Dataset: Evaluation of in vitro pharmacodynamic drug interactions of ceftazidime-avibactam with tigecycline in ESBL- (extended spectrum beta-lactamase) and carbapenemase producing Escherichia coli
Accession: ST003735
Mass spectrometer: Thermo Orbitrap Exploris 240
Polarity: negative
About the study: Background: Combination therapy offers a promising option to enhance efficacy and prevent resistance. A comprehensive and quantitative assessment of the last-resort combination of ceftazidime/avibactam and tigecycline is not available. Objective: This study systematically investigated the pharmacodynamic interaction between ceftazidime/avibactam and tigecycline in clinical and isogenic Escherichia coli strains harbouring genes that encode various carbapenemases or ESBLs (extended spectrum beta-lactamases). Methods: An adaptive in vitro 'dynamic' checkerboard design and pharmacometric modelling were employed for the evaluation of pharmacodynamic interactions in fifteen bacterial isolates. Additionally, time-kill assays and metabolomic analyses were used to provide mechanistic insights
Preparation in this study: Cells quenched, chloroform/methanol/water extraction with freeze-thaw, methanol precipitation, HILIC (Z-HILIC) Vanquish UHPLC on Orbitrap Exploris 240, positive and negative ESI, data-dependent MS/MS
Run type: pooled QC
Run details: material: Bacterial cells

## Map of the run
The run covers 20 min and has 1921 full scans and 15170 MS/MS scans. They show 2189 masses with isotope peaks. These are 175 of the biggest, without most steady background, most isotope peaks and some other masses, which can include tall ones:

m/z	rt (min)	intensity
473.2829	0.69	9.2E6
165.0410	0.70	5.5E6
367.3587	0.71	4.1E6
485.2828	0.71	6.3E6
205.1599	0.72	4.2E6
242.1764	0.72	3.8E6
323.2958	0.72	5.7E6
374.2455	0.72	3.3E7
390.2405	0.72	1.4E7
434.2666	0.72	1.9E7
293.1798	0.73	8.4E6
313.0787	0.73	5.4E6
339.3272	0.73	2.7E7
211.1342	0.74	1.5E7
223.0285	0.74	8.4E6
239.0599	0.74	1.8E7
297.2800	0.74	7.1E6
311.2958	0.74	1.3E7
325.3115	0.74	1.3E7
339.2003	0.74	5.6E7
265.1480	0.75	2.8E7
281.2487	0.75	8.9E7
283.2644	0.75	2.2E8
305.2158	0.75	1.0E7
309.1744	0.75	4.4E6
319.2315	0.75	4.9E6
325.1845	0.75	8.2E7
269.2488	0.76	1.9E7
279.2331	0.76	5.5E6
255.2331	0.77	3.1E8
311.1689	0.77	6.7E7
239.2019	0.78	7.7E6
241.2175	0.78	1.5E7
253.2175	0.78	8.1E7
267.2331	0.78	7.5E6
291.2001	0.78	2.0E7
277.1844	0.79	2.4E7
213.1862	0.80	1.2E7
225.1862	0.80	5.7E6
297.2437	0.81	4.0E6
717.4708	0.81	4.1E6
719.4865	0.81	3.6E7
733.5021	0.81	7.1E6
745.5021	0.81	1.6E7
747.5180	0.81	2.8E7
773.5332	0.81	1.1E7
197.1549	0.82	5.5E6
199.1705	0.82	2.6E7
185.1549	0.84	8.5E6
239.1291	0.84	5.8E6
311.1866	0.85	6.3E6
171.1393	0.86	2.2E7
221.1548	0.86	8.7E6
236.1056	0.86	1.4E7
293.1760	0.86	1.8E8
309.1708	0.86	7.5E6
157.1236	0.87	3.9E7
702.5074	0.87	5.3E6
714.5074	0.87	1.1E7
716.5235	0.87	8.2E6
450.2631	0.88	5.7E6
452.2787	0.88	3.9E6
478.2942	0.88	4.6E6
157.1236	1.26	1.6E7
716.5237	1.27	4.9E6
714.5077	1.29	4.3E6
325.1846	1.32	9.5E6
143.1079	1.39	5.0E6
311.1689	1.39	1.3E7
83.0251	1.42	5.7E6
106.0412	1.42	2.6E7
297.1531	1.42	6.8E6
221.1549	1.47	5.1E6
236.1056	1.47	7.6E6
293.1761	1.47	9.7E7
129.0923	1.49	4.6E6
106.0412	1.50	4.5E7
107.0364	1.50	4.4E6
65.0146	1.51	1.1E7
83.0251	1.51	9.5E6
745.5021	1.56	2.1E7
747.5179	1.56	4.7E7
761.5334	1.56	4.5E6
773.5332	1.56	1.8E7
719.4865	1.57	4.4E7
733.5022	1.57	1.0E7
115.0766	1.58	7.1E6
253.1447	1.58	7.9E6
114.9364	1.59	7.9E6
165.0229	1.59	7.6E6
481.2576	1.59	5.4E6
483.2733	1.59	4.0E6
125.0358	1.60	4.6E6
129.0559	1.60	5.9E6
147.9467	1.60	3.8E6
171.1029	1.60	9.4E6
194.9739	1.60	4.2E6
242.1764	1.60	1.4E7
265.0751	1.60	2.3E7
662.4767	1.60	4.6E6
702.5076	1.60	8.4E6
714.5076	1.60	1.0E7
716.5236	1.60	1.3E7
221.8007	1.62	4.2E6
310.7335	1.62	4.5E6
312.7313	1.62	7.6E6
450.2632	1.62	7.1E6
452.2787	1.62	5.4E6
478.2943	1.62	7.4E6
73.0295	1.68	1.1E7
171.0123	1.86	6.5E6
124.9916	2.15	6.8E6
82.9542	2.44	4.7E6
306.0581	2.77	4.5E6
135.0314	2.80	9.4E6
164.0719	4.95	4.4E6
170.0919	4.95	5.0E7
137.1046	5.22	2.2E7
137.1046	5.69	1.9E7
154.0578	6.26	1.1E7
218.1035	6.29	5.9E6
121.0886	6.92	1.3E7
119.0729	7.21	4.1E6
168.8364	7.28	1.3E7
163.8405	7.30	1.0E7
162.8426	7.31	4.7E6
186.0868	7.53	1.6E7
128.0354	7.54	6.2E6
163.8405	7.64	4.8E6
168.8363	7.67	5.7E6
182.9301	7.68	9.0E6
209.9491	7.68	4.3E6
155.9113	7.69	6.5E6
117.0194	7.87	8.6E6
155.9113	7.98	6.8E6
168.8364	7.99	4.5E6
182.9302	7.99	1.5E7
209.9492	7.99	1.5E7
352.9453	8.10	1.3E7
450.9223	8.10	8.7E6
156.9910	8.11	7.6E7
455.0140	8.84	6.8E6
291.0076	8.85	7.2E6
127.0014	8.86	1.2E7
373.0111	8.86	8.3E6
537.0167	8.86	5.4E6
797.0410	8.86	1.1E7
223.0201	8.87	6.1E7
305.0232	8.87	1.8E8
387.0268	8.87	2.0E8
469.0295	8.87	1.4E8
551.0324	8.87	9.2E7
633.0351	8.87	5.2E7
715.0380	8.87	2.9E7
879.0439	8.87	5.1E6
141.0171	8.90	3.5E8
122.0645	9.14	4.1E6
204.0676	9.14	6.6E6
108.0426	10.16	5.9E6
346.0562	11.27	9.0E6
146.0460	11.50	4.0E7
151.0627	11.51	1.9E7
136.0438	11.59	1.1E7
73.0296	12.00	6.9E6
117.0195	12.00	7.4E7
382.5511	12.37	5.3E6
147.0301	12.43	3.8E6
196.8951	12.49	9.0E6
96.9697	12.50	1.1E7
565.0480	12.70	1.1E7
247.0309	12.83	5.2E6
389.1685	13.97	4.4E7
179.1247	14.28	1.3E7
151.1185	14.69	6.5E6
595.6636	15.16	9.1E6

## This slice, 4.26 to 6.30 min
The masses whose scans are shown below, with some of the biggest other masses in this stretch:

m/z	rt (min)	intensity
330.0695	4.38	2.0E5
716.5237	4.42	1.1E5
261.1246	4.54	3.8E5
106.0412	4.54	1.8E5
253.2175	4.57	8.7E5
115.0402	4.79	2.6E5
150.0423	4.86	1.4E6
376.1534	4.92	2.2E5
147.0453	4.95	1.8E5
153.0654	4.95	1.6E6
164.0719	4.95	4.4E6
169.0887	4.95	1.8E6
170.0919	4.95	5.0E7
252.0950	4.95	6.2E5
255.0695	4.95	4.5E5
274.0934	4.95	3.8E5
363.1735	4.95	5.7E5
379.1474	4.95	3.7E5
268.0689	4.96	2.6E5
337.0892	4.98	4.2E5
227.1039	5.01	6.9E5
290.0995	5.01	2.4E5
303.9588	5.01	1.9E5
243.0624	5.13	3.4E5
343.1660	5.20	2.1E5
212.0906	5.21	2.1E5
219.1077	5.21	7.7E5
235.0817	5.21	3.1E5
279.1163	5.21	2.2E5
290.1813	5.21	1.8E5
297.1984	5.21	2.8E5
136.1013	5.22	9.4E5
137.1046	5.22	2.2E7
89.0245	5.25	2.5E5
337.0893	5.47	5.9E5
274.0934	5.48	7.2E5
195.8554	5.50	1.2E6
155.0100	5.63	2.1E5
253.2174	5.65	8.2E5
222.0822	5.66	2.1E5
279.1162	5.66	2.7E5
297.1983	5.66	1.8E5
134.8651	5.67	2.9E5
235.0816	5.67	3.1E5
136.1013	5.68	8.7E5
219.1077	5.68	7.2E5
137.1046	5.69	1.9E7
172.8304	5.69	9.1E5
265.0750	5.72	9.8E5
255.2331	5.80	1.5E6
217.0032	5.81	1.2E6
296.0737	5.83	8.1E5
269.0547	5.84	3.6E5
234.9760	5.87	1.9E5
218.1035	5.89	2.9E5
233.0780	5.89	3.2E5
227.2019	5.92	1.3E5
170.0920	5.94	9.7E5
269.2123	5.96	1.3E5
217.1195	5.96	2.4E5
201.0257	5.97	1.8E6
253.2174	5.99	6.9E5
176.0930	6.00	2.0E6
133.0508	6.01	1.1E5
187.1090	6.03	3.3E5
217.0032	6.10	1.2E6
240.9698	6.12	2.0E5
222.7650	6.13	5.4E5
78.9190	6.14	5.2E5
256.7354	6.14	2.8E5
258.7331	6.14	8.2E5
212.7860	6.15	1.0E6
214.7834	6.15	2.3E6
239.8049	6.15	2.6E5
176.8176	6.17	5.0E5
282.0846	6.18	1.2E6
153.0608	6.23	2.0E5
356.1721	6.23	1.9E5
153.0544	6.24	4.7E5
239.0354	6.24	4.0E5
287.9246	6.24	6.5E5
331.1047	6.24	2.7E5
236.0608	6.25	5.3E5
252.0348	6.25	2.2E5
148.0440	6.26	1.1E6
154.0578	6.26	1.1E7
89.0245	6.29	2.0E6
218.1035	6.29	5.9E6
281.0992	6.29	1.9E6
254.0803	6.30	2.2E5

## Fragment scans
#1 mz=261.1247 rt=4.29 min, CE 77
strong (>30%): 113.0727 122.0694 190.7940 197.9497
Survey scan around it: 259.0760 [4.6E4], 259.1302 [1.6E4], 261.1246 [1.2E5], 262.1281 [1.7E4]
Ion formula C14H17N2O3-; adduct and structure open.
Peaks:
113.0727 C5H9N2O-

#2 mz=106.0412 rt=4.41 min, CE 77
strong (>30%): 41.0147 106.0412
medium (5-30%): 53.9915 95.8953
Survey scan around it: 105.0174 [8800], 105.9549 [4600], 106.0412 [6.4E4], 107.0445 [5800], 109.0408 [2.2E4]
Ion formula C5H4N3-; adduct and structure open.
Possible structures for C5H5N3 [M-H]- (probability):
pyridine-2,5-diimine, N=C1C=CC(=N)N=C1, p=0.14
other, p=0.86

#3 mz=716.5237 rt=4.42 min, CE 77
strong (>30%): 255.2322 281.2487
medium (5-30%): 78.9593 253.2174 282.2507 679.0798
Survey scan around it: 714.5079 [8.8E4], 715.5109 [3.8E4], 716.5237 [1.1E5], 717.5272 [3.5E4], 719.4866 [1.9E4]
Ion C39H75NO8P-, likely [M-H]- of C39H76NO8P; structure open. Class: Glycerophospholipids.
Peaks:
78.9593 O3P-
253.2174 C16H29O2-
255.2322 C16H31O2-
281.2487 C18H33O2-

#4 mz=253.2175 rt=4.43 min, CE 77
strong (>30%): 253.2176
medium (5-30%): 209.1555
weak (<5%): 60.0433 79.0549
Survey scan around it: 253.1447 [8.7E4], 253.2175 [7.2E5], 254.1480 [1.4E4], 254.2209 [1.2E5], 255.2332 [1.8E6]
Ion formula C16H29O2-; adduct and structure open. Possibly formed in the source.
Peaks:
79.0549 C6H7-
209.1555 C13H21O2- (C3H8 lost)
253.2176 C16H29O2- (precursor)

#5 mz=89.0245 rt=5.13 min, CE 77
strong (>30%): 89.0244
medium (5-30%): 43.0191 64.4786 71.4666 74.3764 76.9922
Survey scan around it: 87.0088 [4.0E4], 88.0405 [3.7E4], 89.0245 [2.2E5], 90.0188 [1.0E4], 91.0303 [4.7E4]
Ion formula C3H5O3-; adduct and structure open.

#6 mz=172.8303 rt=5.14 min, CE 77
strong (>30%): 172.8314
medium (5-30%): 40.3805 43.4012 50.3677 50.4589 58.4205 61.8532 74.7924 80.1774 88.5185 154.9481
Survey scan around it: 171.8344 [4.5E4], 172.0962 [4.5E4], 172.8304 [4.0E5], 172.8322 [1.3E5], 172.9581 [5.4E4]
Likely inorganic or metal-containing ion. A better scan would help confirm this.

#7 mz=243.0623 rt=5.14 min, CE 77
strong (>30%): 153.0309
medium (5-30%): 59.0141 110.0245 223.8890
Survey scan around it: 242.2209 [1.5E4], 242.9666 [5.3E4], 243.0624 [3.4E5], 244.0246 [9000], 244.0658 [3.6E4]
[M-H]- of C9H12N2O6; best candidate, uncertain: Pseudouridine, O=c1[nH]cc(C2OC(CO)C(O)C2O)c(=O)[nH]1.
Possible structures for C9H12N2O6 [M-H]- (probability):
Pseudouridine, O=c1[nH]cc(C2OC(CO)C(O)C2O)c(=O)[nH]1, p=0.60
O=C1C=NC(C2OC(CO)C(O)C2O)C(=O)N1, p=0.05
5-(3,4,5-trihydroxyoxan-2-yl)-1H-pyrimidine-2,4-dione, O=c1[nH]cc(C2OCC(O)C(O)C2O)c(=O)[nH]1, p=0.04
O=c1cc(C2OC(CO)C(O)C2O)[nH]c(=O)[nH]1, p=0.04
other, p=0.27
Peaks:
59.0141 C2H3O2-
110.0245 C5H4NO2-
153.0309 C6H5N2O3- (C3H6O3 lost)

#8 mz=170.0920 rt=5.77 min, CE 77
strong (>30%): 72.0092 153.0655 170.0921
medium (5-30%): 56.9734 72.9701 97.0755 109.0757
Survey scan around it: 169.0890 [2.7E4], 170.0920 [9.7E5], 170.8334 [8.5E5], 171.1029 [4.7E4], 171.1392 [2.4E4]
Losses from the precursor: NH3 to 153.0655. No confident formula. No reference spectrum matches.

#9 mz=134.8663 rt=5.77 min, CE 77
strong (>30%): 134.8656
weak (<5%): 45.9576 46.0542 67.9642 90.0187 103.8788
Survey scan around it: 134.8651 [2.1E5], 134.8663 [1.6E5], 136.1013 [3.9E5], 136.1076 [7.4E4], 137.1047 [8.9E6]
Likely inorganic or metal-containing ion. The spectrum may be mixed.

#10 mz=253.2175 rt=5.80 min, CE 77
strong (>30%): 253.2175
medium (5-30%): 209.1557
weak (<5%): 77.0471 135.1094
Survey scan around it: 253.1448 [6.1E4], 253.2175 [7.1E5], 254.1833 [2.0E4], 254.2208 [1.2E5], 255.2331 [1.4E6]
Ion C16H29O2-, likely [M-H]- of C16H30O2; structure open.
Peaks:
209.1557 C13H21O2- (C3H8 lost)
253.2175 C16H29O2- (precursor)

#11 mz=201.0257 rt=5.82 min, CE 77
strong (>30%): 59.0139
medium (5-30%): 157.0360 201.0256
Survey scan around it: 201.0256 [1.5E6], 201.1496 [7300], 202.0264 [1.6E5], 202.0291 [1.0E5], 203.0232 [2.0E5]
Ranked ion formulas (unconfirmed): C5H13O4S2-, score 0.19. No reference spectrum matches.

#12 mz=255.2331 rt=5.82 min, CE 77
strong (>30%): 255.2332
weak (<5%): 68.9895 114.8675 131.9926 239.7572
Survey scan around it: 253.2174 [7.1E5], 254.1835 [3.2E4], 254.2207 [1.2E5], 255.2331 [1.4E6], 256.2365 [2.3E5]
Ion formula C16H31O2-; adduct and structure open.

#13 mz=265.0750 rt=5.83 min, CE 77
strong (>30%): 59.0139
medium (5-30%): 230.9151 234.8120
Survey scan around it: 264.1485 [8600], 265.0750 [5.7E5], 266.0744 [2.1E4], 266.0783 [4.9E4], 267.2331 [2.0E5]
Ion C10H17O6S-, likely [M-H]- of C10H18O6S; structure open. A better scan would help confirm this.
Peaks:
59.0139 C2H3O2-

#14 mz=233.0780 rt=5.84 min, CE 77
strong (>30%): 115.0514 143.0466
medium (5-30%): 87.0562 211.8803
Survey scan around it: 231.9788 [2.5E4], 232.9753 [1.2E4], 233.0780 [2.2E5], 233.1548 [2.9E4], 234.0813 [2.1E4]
Tentative composition C8H13N2O6-.
Peaks:
87.0562 C3H7N2O-
115.0514 C4H7N2O2-
143.0466 C5H7N2O3- (C3H6O3 lost)

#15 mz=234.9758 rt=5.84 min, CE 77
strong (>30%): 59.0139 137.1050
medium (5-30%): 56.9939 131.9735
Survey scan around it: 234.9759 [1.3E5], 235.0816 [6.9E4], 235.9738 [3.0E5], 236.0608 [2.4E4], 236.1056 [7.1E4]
Likely inorganic or metal-containing ion. A better scan would help confirm this.

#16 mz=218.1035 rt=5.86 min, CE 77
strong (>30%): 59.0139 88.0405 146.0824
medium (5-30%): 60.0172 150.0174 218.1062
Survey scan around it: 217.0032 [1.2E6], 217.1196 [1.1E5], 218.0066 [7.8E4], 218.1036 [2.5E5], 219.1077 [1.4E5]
No confident formula. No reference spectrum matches.

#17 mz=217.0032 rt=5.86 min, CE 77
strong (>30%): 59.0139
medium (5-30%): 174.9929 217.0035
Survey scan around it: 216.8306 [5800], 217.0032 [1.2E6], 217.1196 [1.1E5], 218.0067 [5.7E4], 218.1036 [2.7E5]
Tentative composition C4H9O8S-. This ion alone may not settle the call.
Peaks:
59.0139 C2H3O2-
174.9929 C2H7O7S- (C2H2O lost)
217.0035 C4H9O8S- (precursor)

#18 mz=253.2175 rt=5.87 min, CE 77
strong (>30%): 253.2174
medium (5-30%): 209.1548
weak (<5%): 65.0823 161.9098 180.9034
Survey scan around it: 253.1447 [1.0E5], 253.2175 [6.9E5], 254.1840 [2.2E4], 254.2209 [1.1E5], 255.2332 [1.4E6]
Ion C16H29O2-, likely [M-H]- of C16H30O2; structure open.

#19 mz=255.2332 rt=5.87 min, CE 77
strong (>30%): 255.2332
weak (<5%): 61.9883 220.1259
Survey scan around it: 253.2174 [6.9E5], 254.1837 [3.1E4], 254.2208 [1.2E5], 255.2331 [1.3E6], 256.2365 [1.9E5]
Ion formula C16H31O2-; adduct and structure open. A better scan would help confirm this.

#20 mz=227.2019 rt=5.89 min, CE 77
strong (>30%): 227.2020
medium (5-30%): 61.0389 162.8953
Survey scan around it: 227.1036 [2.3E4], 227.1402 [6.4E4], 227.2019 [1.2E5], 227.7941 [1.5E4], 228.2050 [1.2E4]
Tentative composition C14H27O2-. A better scan would help confirm this.

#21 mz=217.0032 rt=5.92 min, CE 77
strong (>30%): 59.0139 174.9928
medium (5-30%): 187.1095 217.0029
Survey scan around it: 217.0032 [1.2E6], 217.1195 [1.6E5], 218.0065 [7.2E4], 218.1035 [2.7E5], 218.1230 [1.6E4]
Tentative composition C4H9O8S-. This ion alone may not settle the call.
Peaks:
59.0139 C2H3O2-
174.9928 C2H7O7S- (C2H2O lost)
217.0029 C4H9O8S- (precursor)

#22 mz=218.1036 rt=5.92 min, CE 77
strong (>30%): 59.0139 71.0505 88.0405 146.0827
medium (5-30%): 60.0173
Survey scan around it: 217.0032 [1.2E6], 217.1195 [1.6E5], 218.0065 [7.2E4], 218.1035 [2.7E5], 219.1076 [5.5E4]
[M-H]- of C9H17NO5, probably pantothenic acid, CC(C)(CO)C(O)C(=O)NCCC(=O)O.
Possible structures for C9H17NO5 [M-H]- (probability):
pantothenic acid, CC(C)(CO)C(O)C(=O)NCCC(=O)O, p=0.88
other, p=0.12
Peaks:
59.0139 C2H3O2- acetate or sugar cross-ring ion
71.0505 C4H7O-
88.0405 C3H6NO2-
146.0827 C6H12NO3- (C3H4O2 lost)

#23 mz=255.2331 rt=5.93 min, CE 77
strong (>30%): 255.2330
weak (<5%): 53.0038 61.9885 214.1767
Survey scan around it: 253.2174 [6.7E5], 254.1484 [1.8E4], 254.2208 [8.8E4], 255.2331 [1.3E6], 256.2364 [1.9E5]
Tentative composition C16H31O2-.

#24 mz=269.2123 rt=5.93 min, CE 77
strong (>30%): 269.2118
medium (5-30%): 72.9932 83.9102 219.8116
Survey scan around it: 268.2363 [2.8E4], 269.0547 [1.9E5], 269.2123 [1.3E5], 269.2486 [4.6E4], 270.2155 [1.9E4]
Tentative composition C16H29O3-. The spectrum may be mixed.

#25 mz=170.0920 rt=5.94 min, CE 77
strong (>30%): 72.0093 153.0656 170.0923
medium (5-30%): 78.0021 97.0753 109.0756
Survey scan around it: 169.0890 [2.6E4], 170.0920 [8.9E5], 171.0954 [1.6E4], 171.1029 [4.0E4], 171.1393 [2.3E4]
Losses from the precursor: NH3 to 153.0656. No confident formula. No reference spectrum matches.

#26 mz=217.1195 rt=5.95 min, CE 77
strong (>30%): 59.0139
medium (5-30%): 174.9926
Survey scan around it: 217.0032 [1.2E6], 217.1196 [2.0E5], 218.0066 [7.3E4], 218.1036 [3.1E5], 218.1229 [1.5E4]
Ranked ion formulas (unconfirmed): C9H17N2O4-, score 0.38. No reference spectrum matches. The spectrum may be mixed.

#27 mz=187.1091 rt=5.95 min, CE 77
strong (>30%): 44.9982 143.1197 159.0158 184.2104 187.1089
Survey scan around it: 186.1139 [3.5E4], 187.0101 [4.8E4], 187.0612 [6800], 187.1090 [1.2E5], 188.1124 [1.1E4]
Ion C8H15N2O3-, likely [M-H]- of C8H16N2O3; structure open.
Possible structures for C8H16N2O3 [M-H]- (probability):
Gly-Leu, CC(C)CC(NC(=O)CN)C(=O)O, p=0.08
Ala-Val, CC(N)C(=O)NC(C(=O)O)C(C)C, p=0.07
other, p=0.85
Peaks:
44.9982 CHO2-
143.1197 C7H15N2O- (CO2 lost)
187.1089 C8H15N2O3- (precursor)

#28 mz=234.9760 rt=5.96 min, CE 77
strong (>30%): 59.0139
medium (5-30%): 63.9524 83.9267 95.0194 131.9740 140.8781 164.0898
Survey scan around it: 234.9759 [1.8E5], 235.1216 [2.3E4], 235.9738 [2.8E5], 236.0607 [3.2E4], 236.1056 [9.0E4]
Likely inorganic or metal-containing ion. A better scan would help confirm this.

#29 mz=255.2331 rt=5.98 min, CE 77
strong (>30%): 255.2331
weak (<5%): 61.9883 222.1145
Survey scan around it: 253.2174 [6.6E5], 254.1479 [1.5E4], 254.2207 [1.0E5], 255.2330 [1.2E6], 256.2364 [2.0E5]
Ion formula C16H31O2-; adduct and structure open. A better scan would help confirm this.

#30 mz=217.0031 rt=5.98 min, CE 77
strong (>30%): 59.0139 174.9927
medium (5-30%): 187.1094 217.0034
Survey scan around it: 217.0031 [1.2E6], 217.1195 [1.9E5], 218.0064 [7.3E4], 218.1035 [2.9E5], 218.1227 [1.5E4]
Tentative composition C4H9O8S-. This ion alone may not settle the call.
Peaks:
59.0139 C2H3O2-
174.9927 C2H7O7S- (C2H2O lost)
217.0034 C4H9O8S- (precursor)

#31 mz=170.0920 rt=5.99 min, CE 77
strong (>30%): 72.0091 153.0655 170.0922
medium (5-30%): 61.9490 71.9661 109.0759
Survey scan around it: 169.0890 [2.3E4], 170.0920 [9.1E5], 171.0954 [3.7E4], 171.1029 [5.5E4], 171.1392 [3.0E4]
Losses from the precursor: NH3 to 153.0655. No confident formula. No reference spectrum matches.

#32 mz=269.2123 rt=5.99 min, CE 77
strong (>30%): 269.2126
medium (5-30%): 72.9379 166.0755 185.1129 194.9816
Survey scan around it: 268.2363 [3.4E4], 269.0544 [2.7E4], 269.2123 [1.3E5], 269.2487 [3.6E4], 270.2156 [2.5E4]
Tentative composition C16H29O3-. A better scan would help confirm this.

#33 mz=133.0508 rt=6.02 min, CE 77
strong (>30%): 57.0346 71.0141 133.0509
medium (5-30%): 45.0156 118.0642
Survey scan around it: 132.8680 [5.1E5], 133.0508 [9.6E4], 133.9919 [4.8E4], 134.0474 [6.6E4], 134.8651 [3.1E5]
Ion formula C5H9O4-; adduct and structure open.
Peaks:
57.0346 C3H5O- (C2H4O3 lost)
71.0141 C3H3O2- (C2H6O2 lost)
133.0509 C5H9O4- (precursor)

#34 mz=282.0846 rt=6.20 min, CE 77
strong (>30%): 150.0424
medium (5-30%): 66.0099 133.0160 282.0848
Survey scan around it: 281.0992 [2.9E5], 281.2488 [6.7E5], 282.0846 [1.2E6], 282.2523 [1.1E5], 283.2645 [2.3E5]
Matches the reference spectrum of Guanosine. Formula C10H13N5O5, ion [M-H]-, structure Nc1nc(=O)c2ncn(C3OC(CO)C(O)C3O)c2[nH]1.
Peaks:
150.0424 C5H4N5O-
282.0848 C10H12N5O5- (precursor)

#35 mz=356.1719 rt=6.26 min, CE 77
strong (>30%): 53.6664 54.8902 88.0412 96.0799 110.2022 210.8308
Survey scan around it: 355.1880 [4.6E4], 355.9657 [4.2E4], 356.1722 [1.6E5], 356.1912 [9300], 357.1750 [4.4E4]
Tentative composition C17H26NO7-. Much of the strong signal is not assigned to this ion.

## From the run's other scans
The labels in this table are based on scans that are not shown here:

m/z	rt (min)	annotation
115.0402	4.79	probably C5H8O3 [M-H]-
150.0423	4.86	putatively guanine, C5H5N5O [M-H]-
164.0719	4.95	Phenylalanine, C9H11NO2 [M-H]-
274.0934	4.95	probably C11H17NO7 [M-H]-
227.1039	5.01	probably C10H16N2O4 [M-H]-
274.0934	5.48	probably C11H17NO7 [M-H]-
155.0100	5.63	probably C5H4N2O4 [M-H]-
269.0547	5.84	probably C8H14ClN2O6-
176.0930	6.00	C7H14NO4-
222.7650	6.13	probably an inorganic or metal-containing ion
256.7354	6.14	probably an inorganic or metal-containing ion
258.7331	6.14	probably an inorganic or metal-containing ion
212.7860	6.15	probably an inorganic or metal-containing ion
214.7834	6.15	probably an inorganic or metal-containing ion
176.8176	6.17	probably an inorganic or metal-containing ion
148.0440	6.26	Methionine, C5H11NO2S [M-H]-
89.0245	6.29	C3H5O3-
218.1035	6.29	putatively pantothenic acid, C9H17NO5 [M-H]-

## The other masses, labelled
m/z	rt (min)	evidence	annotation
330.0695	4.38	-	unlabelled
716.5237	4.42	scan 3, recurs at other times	probably C39H76NO8P [M-H]- (perhaps background, or a peak's tail)
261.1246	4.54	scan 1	C14H17N2O3-
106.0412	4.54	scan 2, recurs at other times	C5H4N3- (perhaps background, or a peak's tail)
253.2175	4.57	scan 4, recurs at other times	C16H29O2- (perhaps background, or a peak's tail)
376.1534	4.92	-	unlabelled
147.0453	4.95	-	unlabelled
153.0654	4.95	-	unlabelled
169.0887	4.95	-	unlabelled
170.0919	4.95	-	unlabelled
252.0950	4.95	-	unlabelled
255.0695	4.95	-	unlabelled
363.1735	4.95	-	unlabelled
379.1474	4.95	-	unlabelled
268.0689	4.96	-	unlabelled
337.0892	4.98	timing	probably [M+NO3]- of the molecule that gives 274.0934 (C11H17NO7)
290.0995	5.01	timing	probably [M+NO3]- of the molecule that gives 227.1039 (C10H16N2O4)
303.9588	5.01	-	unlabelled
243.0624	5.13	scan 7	tentatively Pseudouridine, C9H12N2O6 [M-H]-
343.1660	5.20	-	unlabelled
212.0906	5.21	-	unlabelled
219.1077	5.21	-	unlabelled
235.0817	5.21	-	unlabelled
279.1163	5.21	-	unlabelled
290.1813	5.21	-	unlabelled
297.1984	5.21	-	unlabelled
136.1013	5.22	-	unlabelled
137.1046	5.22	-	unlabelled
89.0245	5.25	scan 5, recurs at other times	probably C3H5O3- (perhaps background, or a peak's tail)
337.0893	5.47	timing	probably [M+NO3]- of the molecule that gives 274.0934 (C11H17NO7)
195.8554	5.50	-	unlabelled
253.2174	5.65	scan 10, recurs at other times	probably C16H30O2 [M-H]- (perhaps background, or a peak's tail)
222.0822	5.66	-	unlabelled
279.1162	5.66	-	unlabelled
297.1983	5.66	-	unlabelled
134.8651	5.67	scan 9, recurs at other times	probably an inorganic or metal-containing ion (perhaps background, or a peak's tail)
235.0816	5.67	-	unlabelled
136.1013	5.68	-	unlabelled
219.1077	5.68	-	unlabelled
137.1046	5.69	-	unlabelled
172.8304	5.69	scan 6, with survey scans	probably an isotope peak of 170.8334
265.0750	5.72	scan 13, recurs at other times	probably C10H18O6S [M-H]- (perhaps background, or a peak's tail)
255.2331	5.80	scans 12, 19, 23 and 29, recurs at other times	probably C16H31O2- (perhaps background, or a peak's tail)
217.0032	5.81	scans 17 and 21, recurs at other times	tentatively C4H9O8S- (perhaps background, or a peak's tail)
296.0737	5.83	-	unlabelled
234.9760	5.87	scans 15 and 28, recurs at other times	probably an inorganic or metal-containing ion (perhaps background, or a peak's tail)
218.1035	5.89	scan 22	likely pantothenic acid, C9H17NO5 [M-H]-
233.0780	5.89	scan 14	tentatively C8H13N2O6-
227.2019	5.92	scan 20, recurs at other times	tentatively C14H27O2- (perhaps background, or a peak's tail)
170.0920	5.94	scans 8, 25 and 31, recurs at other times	unlabelled (perhaps background, or a peak's tail)
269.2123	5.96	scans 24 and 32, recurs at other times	tentatively C16H29O3- (the spectrum may be mixed) (perhaps background, or a peak's tail)
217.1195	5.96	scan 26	unlabelled
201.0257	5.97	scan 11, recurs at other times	unlabelled (perhaps background, or a peak's tail)
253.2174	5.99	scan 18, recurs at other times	probably C16H30O2 [M-H]- (perhaps background, or a peak's tail)
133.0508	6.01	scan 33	C5H9O4-
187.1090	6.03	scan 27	probably C8H16N2O3 [M-H]-
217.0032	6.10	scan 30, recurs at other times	tentatively C4H9O8S- (perhaps background, or a peak's tail)
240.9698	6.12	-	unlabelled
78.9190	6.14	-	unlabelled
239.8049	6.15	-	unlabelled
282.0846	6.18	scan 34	putatively Guanosine, C10H13N5O5 [M-H]-
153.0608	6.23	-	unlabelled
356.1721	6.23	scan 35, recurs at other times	tentatively C17H26NO7- (the spectrum may be mixed) (perhaps background, or a peak's tail)
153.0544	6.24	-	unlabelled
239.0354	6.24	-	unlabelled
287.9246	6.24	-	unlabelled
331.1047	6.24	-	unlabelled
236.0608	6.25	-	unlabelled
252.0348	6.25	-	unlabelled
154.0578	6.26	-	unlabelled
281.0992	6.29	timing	probably [M+NO3]- of the molecule that gives 218.1035 (putatively pantothenic acid)
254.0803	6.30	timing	probably [M+Cl]- of the molecule that gives 218.1035 (putatively pantothenic acid)

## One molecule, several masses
- At 4.95 min, 2 masses probably come from one molecule, C11H17NO7: 274.0934 [M-H]- and 337.0892 [M+NO3]-.
- At 5.01 min, 2 masses probably come from one molecule, C10H16N2O4: 227.1039 [M-H]- and 290.0995 [M+NO3]-.
- At 5.48 min, 2 masses probably come from one molecule, C11H17NO7: 274.0934 [M-H]- and 337.0893 [M+NO3]-.
- At 6.29 min, 3 masses probably come from one molecule, putatively pantothenic acid (C9H17NO5): 218.1035 [M-H]-, 254.0803 [M+Cl]- and 281.0992 [M+NO3]-.